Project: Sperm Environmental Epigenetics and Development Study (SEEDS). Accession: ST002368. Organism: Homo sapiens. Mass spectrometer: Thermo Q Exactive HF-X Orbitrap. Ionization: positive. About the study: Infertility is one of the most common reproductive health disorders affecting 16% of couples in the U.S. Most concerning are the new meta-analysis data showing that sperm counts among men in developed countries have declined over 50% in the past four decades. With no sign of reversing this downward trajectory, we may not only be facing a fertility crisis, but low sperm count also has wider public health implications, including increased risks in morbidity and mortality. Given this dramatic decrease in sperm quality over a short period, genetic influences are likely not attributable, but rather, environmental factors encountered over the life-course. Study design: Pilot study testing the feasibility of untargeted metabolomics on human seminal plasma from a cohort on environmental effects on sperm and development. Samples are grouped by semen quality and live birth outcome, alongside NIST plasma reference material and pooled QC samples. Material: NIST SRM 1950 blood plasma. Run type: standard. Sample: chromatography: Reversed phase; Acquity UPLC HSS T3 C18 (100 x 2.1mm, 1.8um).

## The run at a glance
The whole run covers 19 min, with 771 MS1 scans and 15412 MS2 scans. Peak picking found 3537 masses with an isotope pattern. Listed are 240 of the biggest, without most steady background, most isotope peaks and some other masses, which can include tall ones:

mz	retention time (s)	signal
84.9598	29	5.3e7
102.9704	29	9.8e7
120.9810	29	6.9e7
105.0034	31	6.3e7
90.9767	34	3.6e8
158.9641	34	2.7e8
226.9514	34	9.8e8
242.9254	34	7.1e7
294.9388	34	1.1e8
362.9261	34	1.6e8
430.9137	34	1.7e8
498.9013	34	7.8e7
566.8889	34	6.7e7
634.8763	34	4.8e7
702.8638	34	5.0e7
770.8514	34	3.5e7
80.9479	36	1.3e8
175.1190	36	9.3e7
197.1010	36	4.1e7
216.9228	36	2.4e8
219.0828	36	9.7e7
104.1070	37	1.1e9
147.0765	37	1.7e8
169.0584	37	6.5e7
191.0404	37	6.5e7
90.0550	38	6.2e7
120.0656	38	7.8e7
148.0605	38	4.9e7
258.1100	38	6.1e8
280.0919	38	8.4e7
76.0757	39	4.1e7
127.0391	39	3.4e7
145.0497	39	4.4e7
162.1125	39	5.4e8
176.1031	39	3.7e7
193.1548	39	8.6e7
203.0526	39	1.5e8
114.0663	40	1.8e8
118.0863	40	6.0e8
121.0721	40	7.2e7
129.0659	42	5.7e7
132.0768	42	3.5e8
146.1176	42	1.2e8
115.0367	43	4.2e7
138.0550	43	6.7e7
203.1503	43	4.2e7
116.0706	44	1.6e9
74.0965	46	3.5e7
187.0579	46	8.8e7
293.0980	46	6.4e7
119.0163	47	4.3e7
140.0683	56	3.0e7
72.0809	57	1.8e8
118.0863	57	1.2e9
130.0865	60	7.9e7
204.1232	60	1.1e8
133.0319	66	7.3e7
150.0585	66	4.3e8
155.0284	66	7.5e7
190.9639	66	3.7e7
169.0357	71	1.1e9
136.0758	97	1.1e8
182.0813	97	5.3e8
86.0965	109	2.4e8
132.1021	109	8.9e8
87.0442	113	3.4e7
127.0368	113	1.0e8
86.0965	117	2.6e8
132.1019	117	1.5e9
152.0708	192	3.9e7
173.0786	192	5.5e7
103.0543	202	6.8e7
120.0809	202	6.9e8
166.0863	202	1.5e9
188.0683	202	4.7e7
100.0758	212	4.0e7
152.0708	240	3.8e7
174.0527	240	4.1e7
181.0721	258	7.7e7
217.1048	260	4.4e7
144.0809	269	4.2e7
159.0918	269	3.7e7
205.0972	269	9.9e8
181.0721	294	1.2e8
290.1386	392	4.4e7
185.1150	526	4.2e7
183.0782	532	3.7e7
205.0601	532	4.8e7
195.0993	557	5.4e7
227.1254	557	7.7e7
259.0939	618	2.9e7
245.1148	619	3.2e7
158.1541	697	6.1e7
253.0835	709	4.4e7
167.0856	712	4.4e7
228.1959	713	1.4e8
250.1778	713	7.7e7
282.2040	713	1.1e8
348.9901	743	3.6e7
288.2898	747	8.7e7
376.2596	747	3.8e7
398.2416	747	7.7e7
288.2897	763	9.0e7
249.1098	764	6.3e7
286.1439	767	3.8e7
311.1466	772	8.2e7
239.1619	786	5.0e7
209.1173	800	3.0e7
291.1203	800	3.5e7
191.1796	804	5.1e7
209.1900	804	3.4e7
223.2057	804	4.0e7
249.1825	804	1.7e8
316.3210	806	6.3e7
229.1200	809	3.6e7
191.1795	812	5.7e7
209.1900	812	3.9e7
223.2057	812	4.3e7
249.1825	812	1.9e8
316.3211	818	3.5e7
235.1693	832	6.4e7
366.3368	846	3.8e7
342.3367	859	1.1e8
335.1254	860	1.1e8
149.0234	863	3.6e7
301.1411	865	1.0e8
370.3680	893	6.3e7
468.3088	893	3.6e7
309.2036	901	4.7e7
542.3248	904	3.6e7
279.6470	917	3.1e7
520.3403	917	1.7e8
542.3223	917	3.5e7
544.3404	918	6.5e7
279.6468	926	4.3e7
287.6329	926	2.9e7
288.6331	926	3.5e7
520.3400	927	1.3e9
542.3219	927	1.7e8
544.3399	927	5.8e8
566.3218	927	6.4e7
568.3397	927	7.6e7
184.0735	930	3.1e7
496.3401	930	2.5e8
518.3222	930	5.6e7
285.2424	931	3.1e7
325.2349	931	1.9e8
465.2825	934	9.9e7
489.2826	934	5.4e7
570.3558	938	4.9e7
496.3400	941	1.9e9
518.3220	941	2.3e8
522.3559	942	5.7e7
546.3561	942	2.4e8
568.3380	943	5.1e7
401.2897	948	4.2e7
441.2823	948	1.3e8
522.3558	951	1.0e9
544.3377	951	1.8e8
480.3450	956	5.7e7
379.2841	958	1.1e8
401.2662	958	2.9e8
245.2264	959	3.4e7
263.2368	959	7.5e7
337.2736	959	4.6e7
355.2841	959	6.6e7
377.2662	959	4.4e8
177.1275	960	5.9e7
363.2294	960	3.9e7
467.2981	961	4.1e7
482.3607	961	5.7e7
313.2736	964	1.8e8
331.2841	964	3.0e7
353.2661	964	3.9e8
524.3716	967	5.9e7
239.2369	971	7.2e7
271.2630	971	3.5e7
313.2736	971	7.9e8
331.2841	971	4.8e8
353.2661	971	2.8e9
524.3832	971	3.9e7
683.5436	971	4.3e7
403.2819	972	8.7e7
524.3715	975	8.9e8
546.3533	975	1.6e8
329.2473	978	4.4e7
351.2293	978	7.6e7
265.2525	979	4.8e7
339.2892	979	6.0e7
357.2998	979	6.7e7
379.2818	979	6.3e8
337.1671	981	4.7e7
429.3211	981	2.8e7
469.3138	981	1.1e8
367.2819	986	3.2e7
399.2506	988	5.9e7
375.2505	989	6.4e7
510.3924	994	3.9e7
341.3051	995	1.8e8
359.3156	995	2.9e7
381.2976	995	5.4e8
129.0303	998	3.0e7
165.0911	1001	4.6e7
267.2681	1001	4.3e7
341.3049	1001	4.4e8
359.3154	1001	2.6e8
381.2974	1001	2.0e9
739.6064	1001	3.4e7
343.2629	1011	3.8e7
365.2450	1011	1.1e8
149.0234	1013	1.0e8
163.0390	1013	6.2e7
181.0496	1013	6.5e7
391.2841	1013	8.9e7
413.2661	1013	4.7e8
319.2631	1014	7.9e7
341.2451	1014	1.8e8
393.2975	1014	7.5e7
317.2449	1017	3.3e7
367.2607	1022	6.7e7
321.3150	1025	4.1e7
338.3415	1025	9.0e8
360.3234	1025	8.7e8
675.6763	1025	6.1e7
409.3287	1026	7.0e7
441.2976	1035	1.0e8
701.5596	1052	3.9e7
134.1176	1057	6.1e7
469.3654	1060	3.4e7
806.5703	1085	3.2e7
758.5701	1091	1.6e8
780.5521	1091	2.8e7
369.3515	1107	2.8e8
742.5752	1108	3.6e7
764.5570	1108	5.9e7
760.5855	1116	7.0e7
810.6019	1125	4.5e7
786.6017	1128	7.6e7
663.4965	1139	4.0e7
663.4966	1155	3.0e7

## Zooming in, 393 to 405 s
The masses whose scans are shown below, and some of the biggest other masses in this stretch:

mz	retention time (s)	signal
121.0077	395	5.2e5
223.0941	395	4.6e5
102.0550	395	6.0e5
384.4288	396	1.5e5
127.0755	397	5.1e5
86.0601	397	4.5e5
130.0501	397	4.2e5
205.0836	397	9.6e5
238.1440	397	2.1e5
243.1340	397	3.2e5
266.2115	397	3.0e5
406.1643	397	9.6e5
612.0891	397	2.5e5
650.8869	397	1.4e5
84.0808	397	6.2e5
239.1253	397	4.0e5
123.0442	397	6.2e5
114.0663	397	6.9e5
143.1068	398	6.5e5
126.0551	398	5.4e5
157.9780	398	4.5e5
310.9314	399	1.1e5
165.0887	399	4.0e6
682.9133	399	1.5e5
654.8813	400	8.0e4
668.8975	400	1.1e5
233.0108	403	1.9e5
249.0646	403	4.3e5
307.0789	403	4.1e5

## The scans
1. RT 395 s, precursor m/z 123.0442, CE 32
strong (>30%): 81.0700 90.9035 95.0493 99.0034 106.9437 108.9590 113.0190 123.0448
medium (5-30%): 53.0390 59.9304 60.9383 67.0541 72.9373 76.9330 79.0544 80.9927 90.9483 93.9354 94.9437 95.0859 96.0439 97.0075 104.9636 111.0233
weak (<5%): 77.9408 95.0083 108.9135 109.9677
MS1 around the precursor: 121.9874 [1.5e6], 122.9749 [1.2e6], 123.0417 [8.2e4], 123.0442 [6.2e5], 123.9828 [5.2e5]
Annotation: Tentative composition C7H7O2+. This spectrum alone may not be enough to confirm it. The spectrum may be mixed.

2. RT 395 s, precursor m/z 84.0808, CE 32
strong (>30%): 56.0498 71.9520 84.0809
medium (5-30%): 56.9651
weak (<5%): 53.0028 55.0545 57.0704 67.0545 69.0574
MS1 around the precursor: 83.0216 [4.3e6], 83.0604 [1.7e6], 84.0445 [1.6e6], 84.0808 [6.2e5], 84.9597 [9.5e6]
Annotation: The ion is C5H10N+. The spectrum may be mixed.

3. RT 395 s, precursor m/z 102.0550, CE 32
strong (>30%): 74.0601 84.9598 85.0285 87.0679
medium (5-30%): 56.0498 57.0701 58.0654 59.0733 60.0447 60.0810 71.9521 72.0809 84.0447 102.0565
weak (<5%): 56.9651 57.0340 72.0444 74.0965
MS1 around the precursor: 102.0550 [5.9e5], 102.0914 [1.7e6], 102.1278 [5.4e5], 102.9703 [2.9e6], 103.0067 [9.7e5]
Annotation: Ion C4H8NO2+, likely [M+H]+ of C4H7NO2; structure open. The spectrum may be mixed.

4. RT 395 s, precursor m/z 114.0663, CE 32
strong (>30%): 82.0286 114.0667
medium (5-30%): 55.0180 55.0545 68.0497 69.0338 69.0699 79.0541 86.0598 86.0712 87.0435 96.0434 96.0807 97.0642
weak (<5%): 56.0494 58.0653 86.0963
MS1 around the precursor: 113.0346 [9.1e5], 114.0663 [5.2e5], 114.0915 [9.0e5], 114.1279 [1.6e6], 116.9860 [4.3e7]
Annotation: The ion is C4H8N3O+. The spectrum may be mixed.

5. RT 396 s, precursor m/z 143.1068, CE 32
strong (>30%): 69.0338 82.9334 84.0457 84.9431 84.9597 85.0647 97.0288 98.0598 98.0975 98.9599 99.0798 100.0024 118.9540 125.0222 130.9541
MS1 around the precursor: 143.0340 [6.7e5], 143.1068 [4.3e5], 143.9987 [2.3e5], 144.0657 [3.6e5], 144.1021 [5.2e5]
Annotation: Tentative composition C8H15O2+. Another ion of the same compound would help confirm this. The spectrum may be mixed.

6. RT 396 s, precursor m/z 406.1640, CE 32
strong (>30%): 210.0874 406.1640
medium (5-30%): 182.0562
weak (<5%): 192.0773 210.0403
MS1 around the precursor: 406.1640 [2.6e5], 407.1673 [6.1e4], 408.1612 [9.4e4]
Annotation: Tentative composition C19H25ClN5O3+.
Assigned peaks: 406.1640 = precursor; 210.0874 = C9H12N3O3+; 192.0773 = C9H10N3O2+; 182.0562 = C7H8N3O3+

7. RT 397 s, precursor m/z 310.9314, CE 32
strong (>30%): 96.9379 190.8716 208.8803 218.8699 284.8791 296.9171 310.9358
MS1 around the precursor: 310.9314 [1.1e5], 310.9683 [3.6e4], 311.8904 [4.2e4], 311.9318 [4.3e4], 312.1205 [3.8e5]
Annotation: Likely inorganic or metal-containing ion.

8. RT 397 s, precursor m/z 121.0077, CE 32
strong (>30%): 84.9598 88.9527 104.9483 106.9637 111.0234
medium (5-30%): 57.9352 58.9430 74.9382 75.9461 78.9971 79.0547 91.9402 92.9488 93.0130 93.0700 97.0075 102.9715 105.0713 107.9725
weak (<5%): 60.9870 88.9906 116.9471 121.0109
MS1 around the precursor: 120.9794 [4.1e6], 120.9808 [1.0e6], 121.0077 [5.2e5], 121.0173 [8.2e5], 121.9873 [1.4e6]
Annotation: Likely inorganic or metal-containing ion. The spectrum may be mixed.

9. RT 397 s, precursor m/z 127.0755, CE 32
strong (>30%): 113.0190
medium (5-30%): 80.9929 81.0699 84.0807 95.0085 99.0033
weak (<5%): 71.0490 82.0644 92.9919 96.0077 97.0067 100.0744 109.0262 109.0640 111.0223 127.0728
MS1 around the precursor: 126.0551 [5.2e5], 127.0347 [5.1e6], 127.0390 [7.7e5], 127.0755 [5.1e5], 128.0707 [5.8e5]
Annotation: Tentative composition C7H11O2+. Another ion of the same compound would help confirm this. Much of the strong signal is not assigned to this ion. The spectrum may be mixed.

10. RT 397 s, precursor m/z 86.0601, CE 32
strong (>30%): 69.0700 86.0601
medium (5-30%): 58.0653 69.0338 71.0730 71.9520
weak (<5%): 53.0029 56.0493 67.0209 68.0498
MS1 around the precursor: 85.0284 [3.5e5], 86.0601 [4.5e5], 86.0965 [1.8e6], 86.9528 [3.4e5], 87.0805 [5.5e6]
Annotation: The ion is C4H8NO+. Possibly formed in the source. The spectrum may be mixed.

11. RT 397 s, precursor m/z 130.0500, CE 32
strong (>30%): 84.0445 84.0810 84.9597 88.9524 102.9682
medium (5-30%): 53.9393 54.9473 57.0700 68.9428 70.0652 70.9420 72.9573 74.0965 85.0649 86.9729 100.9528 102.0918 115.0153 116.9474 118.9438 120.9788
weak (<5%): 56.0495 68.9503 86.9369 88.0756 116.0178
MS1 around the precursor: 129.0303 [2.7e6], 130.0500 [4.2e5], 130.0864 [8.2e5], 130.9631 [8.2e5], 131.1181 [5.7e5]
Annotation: [M+H-H2O]+ of C5H9NO4; best candidate, uncertain: glutamic acid, NC(CCC(=O)O)C(=O)O. The spectrum may be mixed.

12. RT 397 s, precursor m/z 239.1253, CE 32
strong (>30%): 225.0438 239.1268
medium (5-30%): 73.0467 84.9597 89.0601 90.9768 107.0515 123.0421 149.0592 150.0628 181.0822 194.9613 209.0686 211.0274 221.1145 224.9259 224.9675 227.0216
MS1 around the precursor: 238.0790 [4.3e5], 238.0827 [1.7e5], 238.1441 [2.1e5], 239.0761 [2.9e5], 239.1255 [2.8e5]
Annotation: Likely siloxane background ion. A better scan would help confirm this. The spectrum may be mixed.

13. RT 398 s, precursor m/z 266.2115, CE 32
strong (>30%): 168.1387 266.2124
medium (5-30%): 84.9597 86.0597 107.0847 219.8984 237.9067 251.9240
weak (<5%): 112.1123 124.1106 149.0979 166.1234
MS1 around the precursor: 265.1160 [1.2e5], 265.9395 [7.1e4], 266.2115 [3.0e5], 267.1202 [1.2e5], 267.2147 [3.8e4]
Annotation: Tentative composition C16H28NO2+. A better scan would help confirm this.
Assigned peaks: 266.2124 = precursor; 168.1387 = C10H18NO+ (loss of C6H10O); 166.1234 = C10H16NO+; 112.1123 = C7H14N+; 107.0847 = C8H11+; 86.0597 = C4H8NO+

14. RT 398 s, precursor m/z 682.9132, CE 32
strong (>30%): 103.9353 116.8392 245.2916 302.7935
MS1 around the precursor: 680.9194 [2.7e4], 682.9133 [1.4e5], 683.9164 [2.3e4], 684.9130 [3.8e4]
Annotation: Likely inorganic or metal-containing ion.

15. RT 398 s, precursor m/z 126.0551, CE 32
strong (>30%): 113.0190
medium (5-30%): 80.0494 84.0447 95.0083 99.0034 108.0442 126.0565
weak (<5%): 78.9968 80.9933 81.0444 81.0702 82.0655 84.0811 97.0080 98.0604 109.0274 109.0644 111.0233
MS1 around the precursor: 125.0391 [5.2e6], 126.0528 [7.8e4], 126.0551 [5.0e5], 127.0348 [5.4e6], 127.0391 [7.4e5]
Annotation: Tentative composition C6H8NO2+. Much of the strong signal is not assigned to this ion. The spectrum may be mixed.

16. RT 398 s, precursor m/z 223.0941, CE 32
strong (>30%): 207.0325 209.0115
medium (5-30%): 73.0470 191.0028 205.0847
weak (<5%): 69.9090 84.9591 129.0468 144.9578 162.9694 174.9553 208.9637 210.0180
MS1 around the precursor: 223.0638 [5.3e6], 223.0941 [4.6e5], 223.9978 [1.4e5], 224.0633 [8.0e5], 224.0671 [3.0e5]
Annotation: Likely siloxane background ion. The spectrum may be mixed.

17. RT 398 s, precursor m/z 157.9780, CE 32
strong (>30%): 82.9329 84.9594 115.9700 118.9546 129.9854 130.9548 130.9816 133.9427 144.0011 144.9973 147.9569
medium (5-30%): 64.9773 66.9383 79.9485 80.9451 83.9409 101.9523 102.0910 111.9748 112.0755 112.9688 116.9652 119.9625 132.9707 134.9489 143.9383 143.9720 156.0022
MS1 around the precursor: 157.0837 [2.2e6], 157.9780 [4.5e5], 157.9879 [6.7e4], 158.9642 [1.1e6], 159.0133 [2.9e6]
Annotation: Likely inorganic or metal-containing ion. The spectrum may be mixed.

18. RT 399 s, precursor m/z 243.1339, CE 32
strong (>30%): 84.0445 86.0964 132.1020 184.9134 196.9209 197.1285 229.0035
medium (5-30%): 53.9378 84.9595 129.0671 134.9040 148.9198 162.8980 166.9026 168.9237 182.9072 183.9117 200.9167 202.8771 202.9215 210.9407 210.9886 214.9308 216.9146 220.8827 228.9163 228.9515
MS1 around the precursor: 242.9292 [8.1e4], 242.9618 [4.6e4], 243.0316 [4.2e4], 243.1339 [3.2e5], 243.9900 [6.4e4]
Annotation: The ion is C11H19N2O4+.

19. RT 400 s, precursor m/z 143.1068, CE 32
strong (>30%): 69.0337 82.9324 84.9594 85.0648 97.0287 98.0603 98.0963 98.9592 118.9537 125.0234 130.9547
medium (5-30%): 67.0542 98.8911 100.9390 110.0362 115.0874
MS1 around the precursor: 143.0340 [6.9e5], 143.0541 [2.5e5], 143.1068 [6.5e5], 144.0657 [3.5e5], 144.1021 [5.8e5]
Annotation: Tentative composition C8H15O2+. Another ion of the same compound would help confirm this. The spectrum may be mixed.

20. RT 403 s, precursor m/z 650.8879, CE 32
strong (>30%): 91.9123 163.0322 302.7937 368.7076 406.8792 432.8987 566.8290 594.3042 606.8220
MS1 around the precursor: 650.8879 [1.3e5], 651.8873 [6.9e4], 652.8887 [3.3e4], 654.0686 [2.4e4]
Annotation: Likely inorganic or metal-containing ion.

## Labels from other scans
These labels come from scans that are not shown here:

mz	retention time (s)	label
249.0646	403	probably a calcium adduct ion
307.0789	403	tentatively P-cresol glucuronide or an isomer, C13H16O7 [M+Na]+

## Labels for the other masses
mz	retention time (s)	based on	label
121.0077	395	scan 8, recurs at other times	probably an inorganic or metal-containing ion (perhaps background, or a peak's tail)
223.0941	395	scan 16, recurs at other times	probably a siloxane background ion (perhaps background, or a peak's tail)
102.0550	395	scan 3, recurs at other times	probably C4H7NO2 [M+H]+ (the spectrum may be mixed) (perhaps background, or a peak's tail)
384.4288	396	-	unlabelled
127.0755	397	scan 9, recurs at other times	tentatively C7H11O2+ (the spectrum may be mixed) (perhaps background, or a peak's tail)
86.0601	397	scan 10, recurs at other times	probably C4H8NO+ (the spectrum may be mixed) (perhaps background, or a peak's tail)
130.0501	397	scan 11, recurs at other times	tentatively glutamic acid, C5H9NO4 [M+H-H2O]+ (the spectrum may be mixed) (perhaps background, or a peak's tail)
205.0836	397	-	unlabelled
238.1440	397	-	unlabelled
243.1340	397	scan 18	probably C11H19N2O4+
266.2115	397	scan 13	tentatively C16H28NO2+
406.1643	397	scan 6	tentatively C19H25ClN5O3+
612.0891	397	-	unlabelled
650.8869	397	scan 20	probably an inorganic or metal-containing ion
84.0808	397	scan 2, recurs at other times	probably C5H10N+ (the spectrum may be mixed) (perhaps background, or a peak's tail)
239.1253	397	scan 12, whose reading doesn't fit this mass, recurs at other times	unlabelled (perhaps background, or a peak's tail)
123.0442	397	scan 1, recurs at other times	tentatively C7H7O2+ (the spectrum may be mixed) (perhaps background, or a peak's tail)
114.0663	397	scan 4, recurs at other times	probably C4H8N3O+ (the spectrum may be mixed) (perhaps background, or a peak's tail)
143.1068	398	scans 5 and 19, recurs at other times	tentatively C8H15O2+ (the spectrum may be mixed) (perhaps background, or a peak's tail)
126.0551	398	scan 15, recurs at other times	tentatively C6H8NO2+ (the spectrum may be mixed) (perhaps background, or a peak's tail)
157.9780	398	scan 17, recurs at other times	probably an inorganic or metal-containing ion (perhaps background, or a peak's tail)
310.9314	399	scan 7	probably an inorganic or metal-containing ion
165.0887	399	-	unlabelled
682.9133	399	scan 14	probably an inorganic or metal-containing ion
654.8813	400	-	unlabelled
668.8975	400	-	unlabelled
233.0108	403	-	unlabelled